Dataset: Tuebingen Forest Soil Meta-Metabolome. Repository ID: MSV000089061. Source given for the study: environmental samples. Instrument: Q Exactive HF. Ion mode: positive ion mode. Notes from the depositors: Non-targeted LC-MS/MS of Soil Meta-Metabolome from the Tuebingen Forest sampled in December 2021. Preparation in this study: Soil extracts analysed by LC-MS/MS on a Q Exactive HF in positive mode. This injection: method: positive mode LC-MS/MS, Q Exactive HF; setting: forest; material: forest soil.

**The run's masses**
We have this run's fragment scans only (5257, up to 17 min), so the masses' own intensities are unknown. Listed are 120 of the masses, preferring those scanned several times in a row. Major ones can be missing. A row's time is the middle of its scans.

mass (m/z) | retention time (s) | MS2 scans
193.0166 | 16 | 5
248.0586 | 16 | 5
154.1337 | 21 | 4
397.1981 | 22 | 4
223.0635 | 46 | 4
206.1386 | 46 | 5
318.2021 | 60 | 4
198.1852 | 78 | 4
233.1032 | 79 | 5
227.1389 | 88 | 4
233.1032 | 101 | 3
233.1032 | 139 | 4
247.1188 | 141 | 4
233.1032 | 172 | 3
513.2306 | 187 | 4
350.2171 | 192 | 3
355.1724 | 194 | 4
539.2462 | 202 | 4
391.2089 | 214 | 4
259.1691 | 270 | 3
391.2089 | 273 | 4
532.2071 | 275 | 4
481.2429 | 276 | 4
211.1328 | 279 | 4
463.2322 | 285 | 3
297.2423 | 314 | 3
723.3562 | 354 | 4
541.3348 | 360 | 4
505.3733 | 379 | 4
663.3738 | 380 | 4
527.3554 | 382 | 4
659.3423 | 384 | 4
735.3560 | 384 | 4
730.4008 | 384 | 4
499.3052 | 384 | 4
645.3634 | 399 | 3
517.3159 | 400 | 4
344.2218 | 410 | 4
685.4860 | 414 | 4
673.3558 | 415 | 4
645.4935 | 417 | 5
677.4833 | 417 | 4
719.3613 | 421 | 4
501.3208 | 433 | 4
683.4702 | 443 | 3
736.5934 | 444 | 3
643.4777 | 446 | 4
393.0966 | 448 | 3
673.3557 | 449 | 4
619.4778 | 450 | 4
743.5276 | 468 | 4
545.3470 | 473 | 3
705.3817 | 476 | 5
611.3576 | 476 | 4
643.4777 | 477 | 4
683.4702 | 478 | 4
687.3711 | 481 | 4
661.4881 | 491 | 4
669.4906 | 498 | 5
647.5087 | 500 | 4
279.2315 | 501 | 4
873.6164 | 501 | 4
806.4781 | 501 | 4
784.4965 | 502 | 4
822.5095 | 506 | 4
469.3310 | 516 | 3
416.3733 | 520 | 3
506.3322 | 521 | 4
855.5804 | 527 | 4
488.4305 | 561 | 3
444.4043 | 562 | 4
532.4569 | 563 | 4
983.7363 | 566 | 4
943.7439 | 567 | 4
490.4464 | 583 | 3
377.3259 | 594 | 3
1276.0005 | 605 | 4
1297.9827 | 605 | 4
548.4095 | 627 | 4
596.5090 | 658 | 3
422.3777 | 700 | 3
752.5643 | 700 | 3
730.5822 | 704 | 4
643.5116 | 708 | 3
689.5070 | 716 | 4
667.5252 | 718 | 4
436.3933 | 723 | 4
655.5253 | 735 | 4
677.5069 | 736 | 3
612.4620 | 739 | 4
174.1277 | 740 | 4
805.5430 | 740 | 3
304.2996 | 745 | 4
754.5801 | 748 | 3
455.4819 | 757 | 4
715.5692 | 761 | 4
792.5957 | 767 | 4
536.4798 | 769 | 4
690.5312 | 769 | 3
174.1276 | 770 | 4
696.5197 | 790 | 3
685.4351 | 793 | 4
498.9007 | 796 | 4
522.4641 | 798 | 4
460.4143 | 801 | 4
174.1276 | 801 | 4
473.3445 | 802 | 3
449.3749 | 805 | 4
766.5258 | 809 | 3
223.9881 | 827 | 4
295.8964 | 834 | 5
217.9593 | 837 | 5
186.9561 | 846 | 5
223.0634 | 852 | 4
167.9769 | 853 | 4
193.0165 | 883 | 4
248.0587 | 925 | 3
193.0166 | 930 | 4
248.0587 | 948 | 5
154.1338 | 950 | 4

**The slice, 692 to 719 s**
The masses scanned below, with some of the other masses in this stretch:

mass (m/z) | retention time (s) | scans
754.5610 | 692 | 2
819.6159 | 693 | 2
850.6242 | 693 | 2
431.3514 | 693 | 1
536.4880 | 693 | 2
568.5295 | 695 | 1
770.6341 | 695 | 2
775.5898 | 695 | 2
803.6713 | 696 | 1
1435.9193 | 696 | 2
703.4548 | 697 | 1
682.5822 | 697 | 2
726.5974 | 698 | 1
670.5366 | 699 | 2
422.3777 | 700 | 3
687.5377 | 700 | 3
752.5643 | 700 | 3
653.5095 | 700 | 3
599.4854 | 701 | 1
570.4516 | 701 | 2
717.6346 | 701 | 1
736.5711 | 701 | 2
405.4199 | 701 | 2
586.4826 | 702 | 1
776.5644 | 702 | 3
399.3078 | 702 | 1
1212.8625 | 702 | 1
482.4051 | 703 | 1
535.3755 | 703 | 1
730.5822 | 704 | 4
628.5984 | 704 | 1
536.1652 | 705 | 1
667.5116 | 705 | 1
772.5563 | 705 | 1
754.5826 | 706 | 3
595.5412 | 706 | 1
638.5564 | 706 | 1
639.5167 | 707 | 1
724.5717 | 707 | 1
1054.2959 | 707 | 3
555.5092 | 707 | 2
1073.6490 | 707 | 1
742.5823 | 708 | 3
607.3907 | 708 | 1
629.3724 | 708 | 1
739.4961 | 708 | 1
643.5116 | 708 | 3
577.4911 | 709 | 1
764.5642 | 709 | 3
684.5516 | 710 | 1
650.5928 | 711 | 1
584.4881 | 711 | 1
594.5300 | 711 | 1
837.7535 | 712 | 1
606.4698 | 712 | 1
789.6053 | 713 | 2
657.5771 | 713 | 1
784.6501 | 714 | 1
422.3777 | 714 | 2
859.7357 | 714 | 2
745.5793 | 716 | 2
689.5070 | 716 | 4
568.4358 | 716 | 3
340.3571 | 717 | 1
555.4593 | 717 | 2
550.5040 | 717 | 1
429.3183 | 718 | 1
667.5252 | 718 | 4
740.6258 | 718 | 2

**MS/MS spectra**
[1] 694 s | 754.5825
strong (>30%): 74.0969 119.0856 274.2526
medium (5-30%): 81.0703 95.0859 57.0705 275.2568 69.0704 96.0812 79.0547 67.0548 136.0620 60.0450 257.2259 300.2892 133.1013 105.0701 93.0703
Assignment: C43H80NO9+; most likely C43H79NO9 as [M+H]+. No structure assigned. A better scan would help confirm this.
Peak formulas, by exact mass:
  300.2892: C18H38NO2+
  274.2526: C19H32N+
  257.2259: C19H29+
  119.0856: C9H11+
  105.0701: C8H9+
  96.0812: C6H10N+
  95.0859: C7H11+
  93.0703: C7H9+
  81.0703: C6H9+
  79.0547: C6H7+
  74.0969: C4H12N+
  69.0704: C5H9+
  67.0548: C5H7+
  60.0450: C2H6NO+
  57.0705: C4H9+

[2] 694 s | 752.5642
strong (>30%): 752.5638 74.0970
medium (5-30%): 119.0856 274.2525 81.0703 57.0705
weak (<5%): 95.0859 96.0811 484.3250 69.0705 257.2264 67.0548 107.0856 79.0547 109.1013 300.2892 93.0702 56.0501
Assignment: Likely the lipid HexCer 35:1;O3 (C41H79NO9, [M+Na]+). Another ion of the same compound would help confirm this.
Peak formulas, by exact mass:
  752.5638: C41H79NNaO9+ (precursor)
  484.3250: C24H47NNaO7+
  300.2892: C18H38NO2+
  274.2525: C19H32N+
  257.2264: C19H29+
  119.0856: C9H11+
  109.1013: C8H13+
  107.0856: C8H11+
  96.0811: C6H10N+
  95.0859: C7H11+
  93.0702: C7H9+
  81.0703: C6H9+
  79.0547: C6H7+
  74.0970: C4H12N+
  69.0705: C5H9+
  67.0548: C5H7+
  57.0705: C4H9+
  56.0501: C3H6N+

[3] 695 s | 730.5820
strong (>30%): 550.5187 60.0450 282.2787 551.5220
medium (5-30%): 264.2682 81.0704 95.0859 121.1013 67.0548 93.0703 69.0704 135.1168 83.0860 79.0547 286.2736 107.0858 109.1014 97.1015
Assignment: Comes out with scan 2, and together they fit one molecule, C41H79NO9, as [M+Na]+ there and [M+H]+ here. The ion is then C41H80NO9+.
Peak formulas, by exact mass:
  550.5187: C35H68NO3+
  286.2736: C17H36NO2+
  282.2787: C18H36NO+
  264.2682: C18H34N+
  109.1014: C8H13+
  107.0858: C8H11+
  97.1015: C7H13+
  95.0859: C7H11+
  93.0703: C7H9+
  83.0860: C6H11+
  81.0704: C6H9+
  79.0547: C6H7+
  69.0704: C5H9+
  67.0548: C5H7+
  60.0450: C2H6NO+

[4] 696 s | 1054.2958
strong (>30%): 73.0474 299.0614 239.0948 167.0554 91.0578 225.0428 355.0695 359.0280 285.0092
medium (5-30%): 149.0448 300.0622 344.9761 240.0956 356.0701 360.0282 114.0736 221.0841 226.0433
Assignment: Likely siloxane background ion.

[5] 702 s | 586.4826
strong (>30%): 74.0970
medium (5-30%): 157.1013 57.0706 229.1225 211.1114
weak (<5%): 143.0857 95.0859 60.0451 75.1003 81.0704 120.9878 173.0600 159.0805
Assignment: Tentative composition C37H64NO4+.
Structure candidates for C37H63NO4 [M+H]+, most likely first:
  CCN(CC)C1CCC23C(CCC4C5(C)CC6OC(C(OC(C)=O)C(C)(C)O)CC(C)C6C5(C)CCC42C3C)C1(C)C (20%)
  none of these (80%)
Peak formulas, by exact mass:
  229.1225: C15H17O2+
  211.1114: C15H15O+
  157.1013: C12H13+
  143.0857: C11H11+
  95.0859: C7H11+
  81.0704: C6H9+
  74.0970: C4H12N+
  60.0451: C2H6NO+
  57.0706: C4H9+

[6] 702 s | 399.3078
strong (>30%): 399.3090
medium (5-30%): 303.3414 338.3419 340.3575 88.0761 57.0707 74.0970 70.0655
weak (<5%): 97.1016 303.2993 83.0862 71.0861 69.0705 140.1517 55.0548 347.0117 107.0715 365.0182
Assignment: By mass alone: 97.1016 C7H13+, 88.0761 C4H10NO+, 74.0970 C4H12N+, 71.0861 C5H11+, 70.0655 C4H8N+. Commonly read as 70.0655 (proline immonium), though other structures fit. Formula: undetermined. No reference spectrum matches.

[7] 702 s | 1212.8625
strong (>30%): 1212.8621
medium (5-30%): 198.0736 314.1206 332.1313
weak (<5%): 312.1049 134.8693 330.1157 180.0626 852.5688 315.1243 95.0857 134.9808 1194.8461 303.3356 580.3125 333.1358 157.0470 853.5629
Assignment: By mass alone: 95.0857 C7H11+. Formula: undetermined. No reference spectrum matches.

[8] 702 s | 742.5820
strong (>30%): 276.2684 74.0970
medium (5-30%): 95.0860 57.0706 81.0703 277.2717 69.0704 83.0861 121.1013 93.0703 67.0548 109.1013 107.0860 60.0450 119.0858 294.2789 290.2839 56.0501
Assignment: Tentative composition C42H80NO9+. Another ion of the same compound would help confirm this.
Peak formulas, by exact mass:
  294.2789: C19H36NO+
  290.2839: C20H36N+
  276.2684: C19H34N+
  119.0858: C9H11+
  109.1013: C8H13+
  107.0860: C8H11+
  95.0860: C7H11+
  93.0703: C7H9+
  83.0861: C6H11+
  81.0703: C6H9+
  74.0970: C4H12N+
  69.0704: C5H9+
  67.0548: C5H7+
  60.0450: C2H6NO+
  57.0706: C4H9+
  56.0501: C3H6N+

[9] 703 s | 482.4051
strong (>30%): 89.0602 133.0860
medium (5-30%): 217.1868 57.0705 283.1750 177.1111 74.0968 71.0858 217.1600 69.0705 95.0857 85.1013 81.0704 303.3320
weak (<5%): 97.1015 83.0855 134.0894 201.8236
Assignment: C25H56NO7+; most likely C25H52O7 as [M+NH4]+. No structure assigned. Class: Organooxygen compounds.
Structure candidates for C25H52O7 [M+NH4]+, most likely first:
  CCCCCCCCCCCCCOCCOCCOCCOCCOCCOCCO (21%)
  CCCCCCCCCCCC(C)OCCOCCOCCOCCOCCOCCO (in silico) (12%)
  CC(C)CCCCCCCCCCOCCOCCOCCOCCOCCOCCO (3%)
  none of these (64%)
Peak formulas, by exact mass:
  283.1750: C12H27O7+
  97.1015: C7H13+
  95.0857: C7H11+
  85.1013: C6H13+
  81.0704: C6H9+
  71.0858: C5H11+
  69.0705: C5H9+
  57.0705: C4H9+

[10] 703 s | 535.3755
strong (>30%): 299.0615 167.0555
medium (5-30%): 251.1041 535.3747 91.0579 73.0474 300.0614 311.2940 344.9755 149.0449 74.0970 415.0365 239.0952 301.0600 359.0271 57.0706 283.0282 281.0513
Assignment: By mass alone: 149.0449 C5H9O5+. Formula: undetermined. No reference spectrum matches.

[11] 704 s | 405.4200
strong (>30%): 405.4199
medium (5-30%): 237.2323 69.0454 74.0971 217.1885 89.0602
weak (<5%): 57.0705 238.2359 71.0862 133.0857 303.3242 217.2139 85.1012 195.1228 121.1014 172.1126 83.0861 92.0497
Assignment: C27H53N2+; most likely C27H53N2 as [M]+. No structure assigned. Class: Azoles.
Structure candidates for C27H53N2 [M]+, most likely first:
  1,3-didodecylimidazol-1-ium, CCCCCCCCCCCCn1cc[n+](CCCCCCCCCCCC)c1 (41%)
  1,1-didodecylimidazol-1-ium, CCCCCCCCCCCC[N+]1(CCCCCCCCCCCC)C=CN=C1 (5%)
  1-dodecan-2-yl-3-dodecylimidazol-3-ium, CCCCCCCCCCCC[n+]1ccn(C(C)CCCCCCCCCC)c1 (4%)
  none of these (50%)
Peak formulas, by exact mass:
  405.4199: C27H53N2+ (precursor)
  237.2323: C15H29N2+
  92.0497: C6H6N+
  85.1012: C6H13+
  83.0861: C6H11+
  74.0971: C4H12N+
  71.0862: C5H11+
  69.0454: C3H5N2+
  57.0705: C4H9+

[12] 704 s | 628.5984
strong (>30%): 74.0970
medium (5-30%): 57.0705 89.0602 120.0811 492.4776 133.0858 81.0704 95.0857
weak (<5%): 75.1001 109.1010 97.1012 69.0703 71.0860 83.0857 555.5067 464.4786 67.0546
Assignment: By mass alone: 120.0811 C8H10N+, 95.0857 C7H11+, 89.0602 C4H9O2+, 81.0704 C6H9+. Formula: undetermined. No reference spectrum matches.

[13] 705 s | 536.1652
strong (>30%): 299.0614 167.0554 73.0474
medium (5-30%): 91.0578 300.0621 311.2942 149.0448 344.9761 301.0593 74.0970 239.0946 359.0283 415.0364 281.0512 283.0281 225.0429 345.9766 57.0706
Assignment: Likely siloxane background ion.

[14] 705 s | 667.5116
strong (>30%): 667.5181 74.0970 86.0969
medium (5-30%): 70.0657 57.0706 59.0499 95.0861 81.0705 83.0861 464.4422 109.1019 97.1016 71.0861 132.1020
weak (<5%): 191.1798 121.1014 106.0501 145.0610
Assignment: By mass alone: 145.0610 C5H9N2O3+, 132.1020 C6H14NO2+, 106.0501 C3H8NO3+, 97.1016 C7H13+, 95.0861 C7H11+, 86.0969 C5H12N+. Commonly read as 86.0969 (leucine or isoleucine immonium), though other structures fit. Formula: undetermined. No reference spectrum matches.

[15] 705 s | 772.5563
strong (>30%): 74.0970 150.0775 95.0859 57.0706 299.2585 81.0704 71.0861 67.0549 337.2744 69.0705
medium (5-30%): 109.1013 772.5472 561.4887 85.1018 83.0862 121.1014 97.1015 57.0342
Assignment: By mass alone: 150.0775 C6H8N5+, 109.1013 C8H13+, 97.1015 C7H13+, 95.0859 C7H11+, 81.0704 C6H9+. Formula: undetermined. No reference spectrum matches.

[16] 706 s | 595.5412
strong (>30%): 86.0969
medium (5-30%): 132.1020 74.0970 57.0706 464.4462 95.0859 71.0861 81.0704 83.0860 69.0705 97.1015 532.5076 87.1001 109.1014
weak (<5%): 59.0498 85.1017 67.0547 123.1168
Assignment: Tentative composition C36H71N2O4+.
Peak formulas, by exact mass:
  464.4462: C30H58NO2+
  132.1020: C6H14NO2+
  109.1014: C8H13+
  97.1015: C7H13+
  95.0859: C7H11+
  86.0969: C5H12N+
  85.1017: C6H13+
  83.0860: C6H11+
  81.0704: C6H9+
  74.0970: C4H12N+
  71.0861: C5H11+
  69.0705: C5H9+
  59.0498: C3H7O+
  57.0706: C4H9+

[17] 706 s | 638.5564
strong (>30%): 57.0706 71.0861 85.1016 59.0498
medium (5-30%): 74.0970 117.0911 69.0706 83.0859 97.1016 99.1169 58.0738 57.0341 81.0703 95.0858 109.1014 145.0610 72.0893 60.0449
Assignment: Ion formula C35H76NO8+; adduct and structure open. Class: Organooxygen compounds.
Peak formulas, by exact mass:
  117.0911: C6H13O2+
  109.1014: C8H13+
  99.1169: C7H15+
  97.1016: C7H13+
  95.0858: C7H11+
  85.1016: C6H13+
  83.0859: C6H11+
  81.0703: C6H9+
  71.0861: C5H11+
  69.0706: C5H9+
  59.0498: C3H7O+
  57.0706: C4H9+
  57.0341: C3H5O+

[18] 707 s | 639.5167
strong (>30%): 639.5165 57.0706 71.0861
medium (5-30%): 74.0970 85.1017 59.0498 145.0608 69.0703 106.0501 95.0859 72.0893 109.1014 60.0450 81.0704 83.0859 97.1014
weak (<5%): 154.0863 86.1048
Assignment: By mass alone: 154.0863 C8H12NO2+, 145.0608 C5H9N2O3+, 109.1014 C8H13+, 106.0501 C3H8NO3+, 97.1014 C7H13+, 95.0859 C7H11+, 85.1017 C6H13+, 83.0859 C6H11+, 81.0704 C6H9+, 69.0703 C5H9+. Formula: undetermined. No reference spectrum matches.

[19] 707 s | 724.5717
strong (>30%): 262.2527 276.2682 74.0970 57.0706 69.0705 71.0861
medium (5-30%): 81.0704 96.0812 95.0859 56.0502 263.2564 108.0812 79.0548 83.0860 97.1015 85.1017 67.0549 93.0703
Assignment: C42H78NO8+; most likely C42H77NO8 as [M+H]+. No structure assigned. Class: Sphingolipids.
Peak formulas, by exact mass:
  276.2682: C19H34N+
  262.2527: C18H32N+
  108.0812: C7H10N+
  97.1015: C7H13+
  96.0812: C6H10N+
  95.0859: C7H11+
  93.0703: C7H9+
  85.1017: C6H13+
  83.0860: C6H11+
  81.0704: C6H9+
  79.0548: C6H7+
  74.0970: C4H12N+
  71.0861: C5H11+
  69.0705: C5H9+
  67.0549: C5H7+
  57.0706: C4H9+
  56.0502: C3H6N+

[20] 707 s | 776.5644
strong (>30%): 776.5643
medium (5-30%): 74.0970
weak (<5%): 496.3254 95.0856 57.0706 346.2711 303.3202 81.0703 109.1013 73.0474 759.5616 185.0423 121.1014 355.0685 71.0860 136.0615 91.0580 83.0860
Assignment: This mass peaks at the same time as that of scan 1, and together they fit one molecule, C43H79NO9, as [M+H]+ there and [M+Na]+ here. Likely the lipid HexCer 37:3;O3 (C43H79NO9, [M+Na]+). Another ion of the same compound would help confirm this.
Peak formulas, by exact mass:
  776.5643: C43H79NNaO9+ (precursor)
  759.5616: C43H78NNaO8+•
  496.3254: C25H47NNaO7+
  346.2711: C20H37NNaO2+
  185.0423: C6H10NaO5+
  136.0615: C4H10NO4+
  109.1013: C8H13+
  95.0856: C7H11+
  83.0860: C6H11+
  81.0703: C6H9+
  74.0970: C4H12N+
  71.0860: C5H11+
  57.0706: C4H9+

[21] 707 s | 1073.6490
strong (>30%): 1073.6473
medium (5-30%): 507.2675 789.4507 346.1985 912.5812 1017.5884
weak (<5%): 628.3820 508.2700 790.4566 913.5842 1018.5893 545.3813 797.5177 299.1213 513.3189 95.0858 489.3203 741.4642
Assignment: Mass differences fit C4H8 to 1017.5884. By mass alone: 95.0858 C7H11+. Formula: undetermined. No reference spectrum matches.

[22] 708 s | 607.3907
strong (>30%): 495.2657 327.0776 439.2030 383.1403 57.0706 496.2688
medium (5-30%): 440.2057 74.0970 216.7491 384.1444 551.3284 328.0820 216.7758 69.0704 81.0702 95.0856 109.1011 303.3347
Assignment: C38H56O4P+; most likely C38H55O4P as [M+H]+. No structure assigned. Class: Organic phosphoric acids and derivatives.
Structure candidates for C38H55O4P [M+H]+, most likely first:
  CC(C)(C)c1ccc(OP(=O)(Oc2ccc(C(C)(C)C)cc2C(C)(C)C)Oc2ccc(C(C)(C)C)cc2C(C)(C)C)cc1 (in silico) (15%)
  (2-tert-butylphenyl) bis(2,4-ditert-butylphenyl) phosphate, CC(C)(C)c1ccc(OP(=O)(Oc2ccccc2C(C)(C)C)Oc2ccc(C(C)(C)C)cc2C(C)(C)C)c(C(C)(C)C)c1 (14%)
  none of these (71%)
Peak formulas, by exact mass:
  551.3284: C34H48O4P+ loss of C4H8
  495.2657: C30H40O4P+
  439.2030: C26H32O4P+
  383.1403: C22H24O4P+
  327.0776: C18H16O4P+
  109.1011: C8H13+
  95.0856: C7H11+
  81.0702: C6H9+
  69.0704: C5H9+
  57.0706: C4H9+

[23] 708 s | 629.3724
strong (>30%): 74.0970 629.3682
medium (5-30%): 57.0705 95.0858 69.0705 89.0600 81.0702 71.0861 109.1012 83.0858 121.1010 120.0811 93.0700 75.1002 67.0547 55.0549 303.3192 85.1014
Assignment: Appears at about the same time as scan 22, and the two masses fit one molecule, C38H55O4P, as [M+H]+ there and [M+Na]+ here. From this scan alone: By mass alone: 120.0811 C8H10N+, 109.1012 C8H13+, 95.0858 C7H11+, 93.0700 C7H9+, 89.0600 C4H9O2+, 85.1014 C6H13+, 83.0858 C6H11+, 81.0702 C6H9+, 74.0970 C4H12N+, 67.0547 C5H7+. Commonly read as 89.0600 (polyethylene glycol unit), though other structures fit. Formula: undetermined. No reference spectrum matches.

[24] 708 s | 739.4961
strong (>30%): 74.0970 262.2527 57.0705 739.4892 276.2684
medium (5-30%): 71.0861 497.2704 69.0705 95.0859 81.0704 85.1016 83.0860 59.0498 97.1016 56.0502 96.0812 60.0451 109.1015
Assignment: By mass alone: 109.1015 C8H13+, 97.1016 C7H13+, 96.0812 C6H10N+, 95.0859 C7H11+, 85.1016 C6H13+, 83.0860 C6H11+, 81.0704 C6H9+. Formula: undetermined. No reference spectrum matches.

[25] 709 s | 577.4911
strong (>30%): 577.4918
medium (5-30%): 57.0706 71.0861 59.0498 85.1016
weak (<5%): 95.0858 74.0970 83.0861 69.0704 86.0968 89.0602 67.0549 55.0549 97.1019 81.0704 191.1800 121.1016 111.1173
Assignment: Tentative composition C33H66N2NaO4+. Another ion of the same compound would help confirm this.
Peak formulas, by exact mass:
  577.4918: C33H66N2NaO4+ (precursor)
  191.1800: C14H23+
  111.1173: C8H15+
  97.1019: C7H13+
  95.0858: C7H11+
  86.0968: C5H12N+
  85.1016: C6H13+
  83.0861: C6H11+
  81.0704: C6H9+
  74.0970: C4H12N+
  71.0861: C5H11+
  69.0704: C5H9+
  67.0549: C5H7+
  59.0498: C3H7O+
  57.0706: C4H9+
  55.0549: C4H7+

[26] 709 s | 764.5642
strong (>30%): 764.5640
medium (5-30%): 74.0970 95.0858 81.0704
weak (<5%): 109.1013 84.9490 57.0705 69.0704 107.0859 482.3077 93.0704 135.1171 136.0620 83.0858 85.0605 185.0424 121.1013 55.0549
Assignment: By mass alone: 136.0620 C5H6N5+, 109.1013 C8H13+, 107.0859 C8H11+, 95.0858 C7H11+, 93.0704 C7H9+, 83.0858 C6H11+, 81.0704 C6H9+, 69.0704 C5H9+. Commonly read as 136.0620 (protonated adenine), though other structures fit. Formula: undetermined. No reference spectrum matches.

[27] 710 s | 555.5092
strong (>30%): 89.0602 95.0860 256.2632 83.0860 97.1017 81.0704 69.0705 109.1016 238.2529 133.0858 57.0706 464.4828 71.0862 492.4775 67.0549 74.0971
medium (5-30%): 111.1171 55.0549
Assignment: Tentative composition C33H67N2O4+.
Peak formulas, by exact mass:
  492.4775: C32H62NO2+ loss of CH5NO2
  464.4828: C31H62NO+ loss of C2H5NO3
  256.2632: C16H34NO+
  238.2529: C16H32N+
  111.1171: C8H15+
  109.1016: C8H13+
  97.1017: C7H13+
  95.0860: C7H11+
  83.0860: C6H11+
  81.0704: C6H9+
  74.0971: C4H12N+
  71.0862: C5H11+
  69.0705: C5H9+
  67.0549: C5H7+
  57.0706: C4H9+
  55.0549: C4H7+

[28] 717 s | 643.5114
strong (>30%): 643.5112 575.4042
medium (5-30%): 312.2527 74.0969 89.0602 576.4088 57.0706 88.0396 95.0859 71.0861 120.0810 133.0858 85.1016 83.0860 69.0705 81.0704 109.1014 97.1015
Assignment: By mass alone: 120.0810 C8H10N+, 109.1014 C8H13+, 97.1015 C7H13+, 95.0859 C7H11+, 89.0602 C4H9O2+, 88.0396 C3H6NO2+, 85.1016 C6H13+, 83.0860 C6H11+, 81.0704 C6H9+, 74.0969 C4H12N+. Commonly read as 120.0810 (phenylalanine immonium), 89.0602 (polyethylene glycol unit), though other structures fit. Formula: undetermined. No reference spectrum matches.

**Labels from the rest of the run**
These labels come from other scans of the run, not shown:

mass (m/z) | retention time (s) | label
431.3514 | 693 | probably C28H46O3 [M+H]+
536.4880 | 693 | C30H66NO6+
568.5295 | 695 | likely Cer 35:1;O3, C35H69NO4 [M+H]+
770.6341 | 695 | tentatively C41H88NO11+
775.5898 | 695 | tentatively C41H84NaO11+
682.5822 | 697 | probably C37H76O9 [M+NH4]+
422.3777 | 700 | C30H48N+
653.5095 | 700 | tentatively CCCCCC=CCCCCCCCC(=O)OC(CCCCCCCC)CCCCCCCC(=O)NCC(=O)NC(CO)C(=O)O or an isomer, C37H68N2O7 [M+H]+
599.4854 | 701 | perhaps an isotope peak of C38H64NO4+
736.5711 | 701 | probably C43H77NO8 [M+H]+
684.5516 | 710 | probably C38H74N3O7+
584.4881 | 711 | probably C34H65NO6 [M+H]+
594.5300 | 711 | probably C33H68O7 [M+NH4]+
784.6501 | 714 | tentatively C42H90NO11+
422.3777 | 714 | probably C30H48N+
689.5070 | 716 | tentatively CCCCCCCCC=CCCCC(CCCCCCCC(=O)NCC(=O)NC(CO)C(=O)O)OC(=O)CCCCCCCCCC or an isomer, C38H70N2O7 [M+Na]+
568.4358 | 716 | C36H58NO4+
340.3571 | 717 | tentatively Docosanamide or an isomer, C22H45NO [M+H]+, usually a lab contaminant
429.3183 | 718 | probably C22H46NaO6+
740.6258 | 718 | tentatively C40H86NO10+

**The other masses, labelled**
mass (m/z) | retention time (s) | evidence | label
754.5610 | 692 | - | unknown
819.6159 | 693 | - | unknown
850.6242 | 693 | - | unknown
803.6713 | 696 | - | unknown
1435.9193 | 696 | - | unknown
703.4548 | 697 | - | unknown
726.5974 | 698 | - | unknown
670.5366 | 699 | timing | probably [M+NH4]+ of the molecule that gives 653.5095 (C37H68N2O7)
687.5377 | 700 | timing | probably [M+Na]+ of the molecule that gives 682.5822 (C37H76O9)
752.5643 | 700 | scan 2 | likely HexCer 35:1;O3, C41H79NO9 [M+Na]+
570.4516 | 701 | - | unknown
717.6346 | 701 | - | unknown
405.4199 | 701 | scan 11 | probably C27H53N2 [M]+
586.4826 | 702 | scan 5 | tentatively C37H64NO4+
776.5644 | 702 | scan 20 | likely HexCer 37:3;O3, C43H79NO9 [M+Na]+
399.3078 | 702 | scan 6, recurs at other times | unknown (perhaps background, or a peak's tail)
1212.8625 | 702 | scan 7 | unknown
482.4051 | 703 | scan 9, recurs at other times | probably C25H52O7 [M+NH4]+ (perhaps background, or a peak's tail)
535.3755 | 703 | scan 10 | unknown
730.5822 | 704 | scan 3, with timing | probably [M+H]+ of the molecule that gives 752.5643 (likely HexCer 35:1;O3)
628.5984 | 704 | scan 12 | unknown
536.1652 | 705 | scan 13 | probably a siloxane background ion
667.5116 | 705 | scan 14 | unknown
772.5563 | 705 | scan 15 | unknown
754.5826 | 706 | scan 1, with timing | probably [M+H]+ of the molecule that gives 776.5644 (likely HexCer 37:3;O3)
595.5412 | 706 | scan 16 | tentatively C36H71N2O4+
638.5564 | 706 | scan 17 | C35H76NO8+
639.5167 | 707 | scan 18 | unknown
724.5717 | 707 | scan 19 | probably C42H77NO8 [M+H]+
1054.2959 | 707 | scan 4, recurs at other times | probably a siloxane background ion (perhaps background, or a peak's tail)
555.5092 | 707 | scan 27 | tentatively C33H67N2O4+
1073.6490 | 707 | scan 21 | unknown
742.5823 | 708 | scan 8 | tentatively C42H80NO9+
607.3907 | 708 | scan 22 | probably C38H55O4P [M+H]+
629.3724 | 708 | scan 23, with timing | probably [M+Na]+ of the molecule that gives 607.3907 (C38H55O4P)
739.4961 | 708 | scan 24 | unknown
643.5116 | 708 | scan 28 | unknown
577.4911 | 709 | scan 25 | tentatively C33H66N2NaO4+
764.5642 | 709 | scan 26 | unknown
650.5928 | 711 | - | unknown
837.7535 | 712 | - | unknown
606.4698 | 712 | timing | probably [M+Na]+ of the molecule that gives 584.4881 (C34H65NO6)
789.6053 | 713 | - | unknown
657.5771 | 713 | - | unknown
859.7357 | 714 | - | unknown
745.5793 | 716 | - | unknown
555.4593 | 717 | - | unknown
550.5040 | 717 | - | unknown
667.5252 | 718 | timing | probably [M+H]+ of the molecule that gives 689.5070 (C38H70N2O7)

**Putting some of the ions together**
- At 697 s, 2 masses probably come from one molecule, C37H76O9: 682.5822 [M+NH4]+ and 687.5377 [M+Na]+.
- At 700 s, 2 masses probably come from one molecule, likely HexCer 35:1;O3 (C41H79NO9): 752.5643 [M+Na]+ and 730.5822 [M+H]+.
- At 700 s, 2 masses probably come from one molecule, tentatively CCCCCC=CCCCCCCCC(=O)OC(CCCCCCCC)CCCCCCCC(=O)NCC(=O)NC(CO)C(=O)O or an isomer (C37H68N2O7): 653.5095 [M+H]+ and 670.5366 [M+NH4]+.
- At 702 s, 2 masses probably come from one molecule, likely HexCer 37:3;O3 (C43H79NO9): 776.5644 [M+Na]+ and 754.5826 [M+H]+.
- At 708 s, 2 masses probably come from one molecule, C38H55O4P: 607.3907 [M+H]+ and 629.3724 [M+Na]+.
- At 711 s, 2 masses probably come from one molecule, C34H65NO6: 584.4881 [M+H]+ and 606.4698 [M+Na]+.
- At 716 s, 2 masses probably come from one molecule, tentatively CCCCCCCCC=CCCCC(CCCCCCCC(=O)NCC(=O)NC(CO)C(=O)O)OC(=O)CCCCCCCCCC or an isomer (C38H70N2O7): 689.5070 [M+Na]+ and 667.5252 [M+H]+.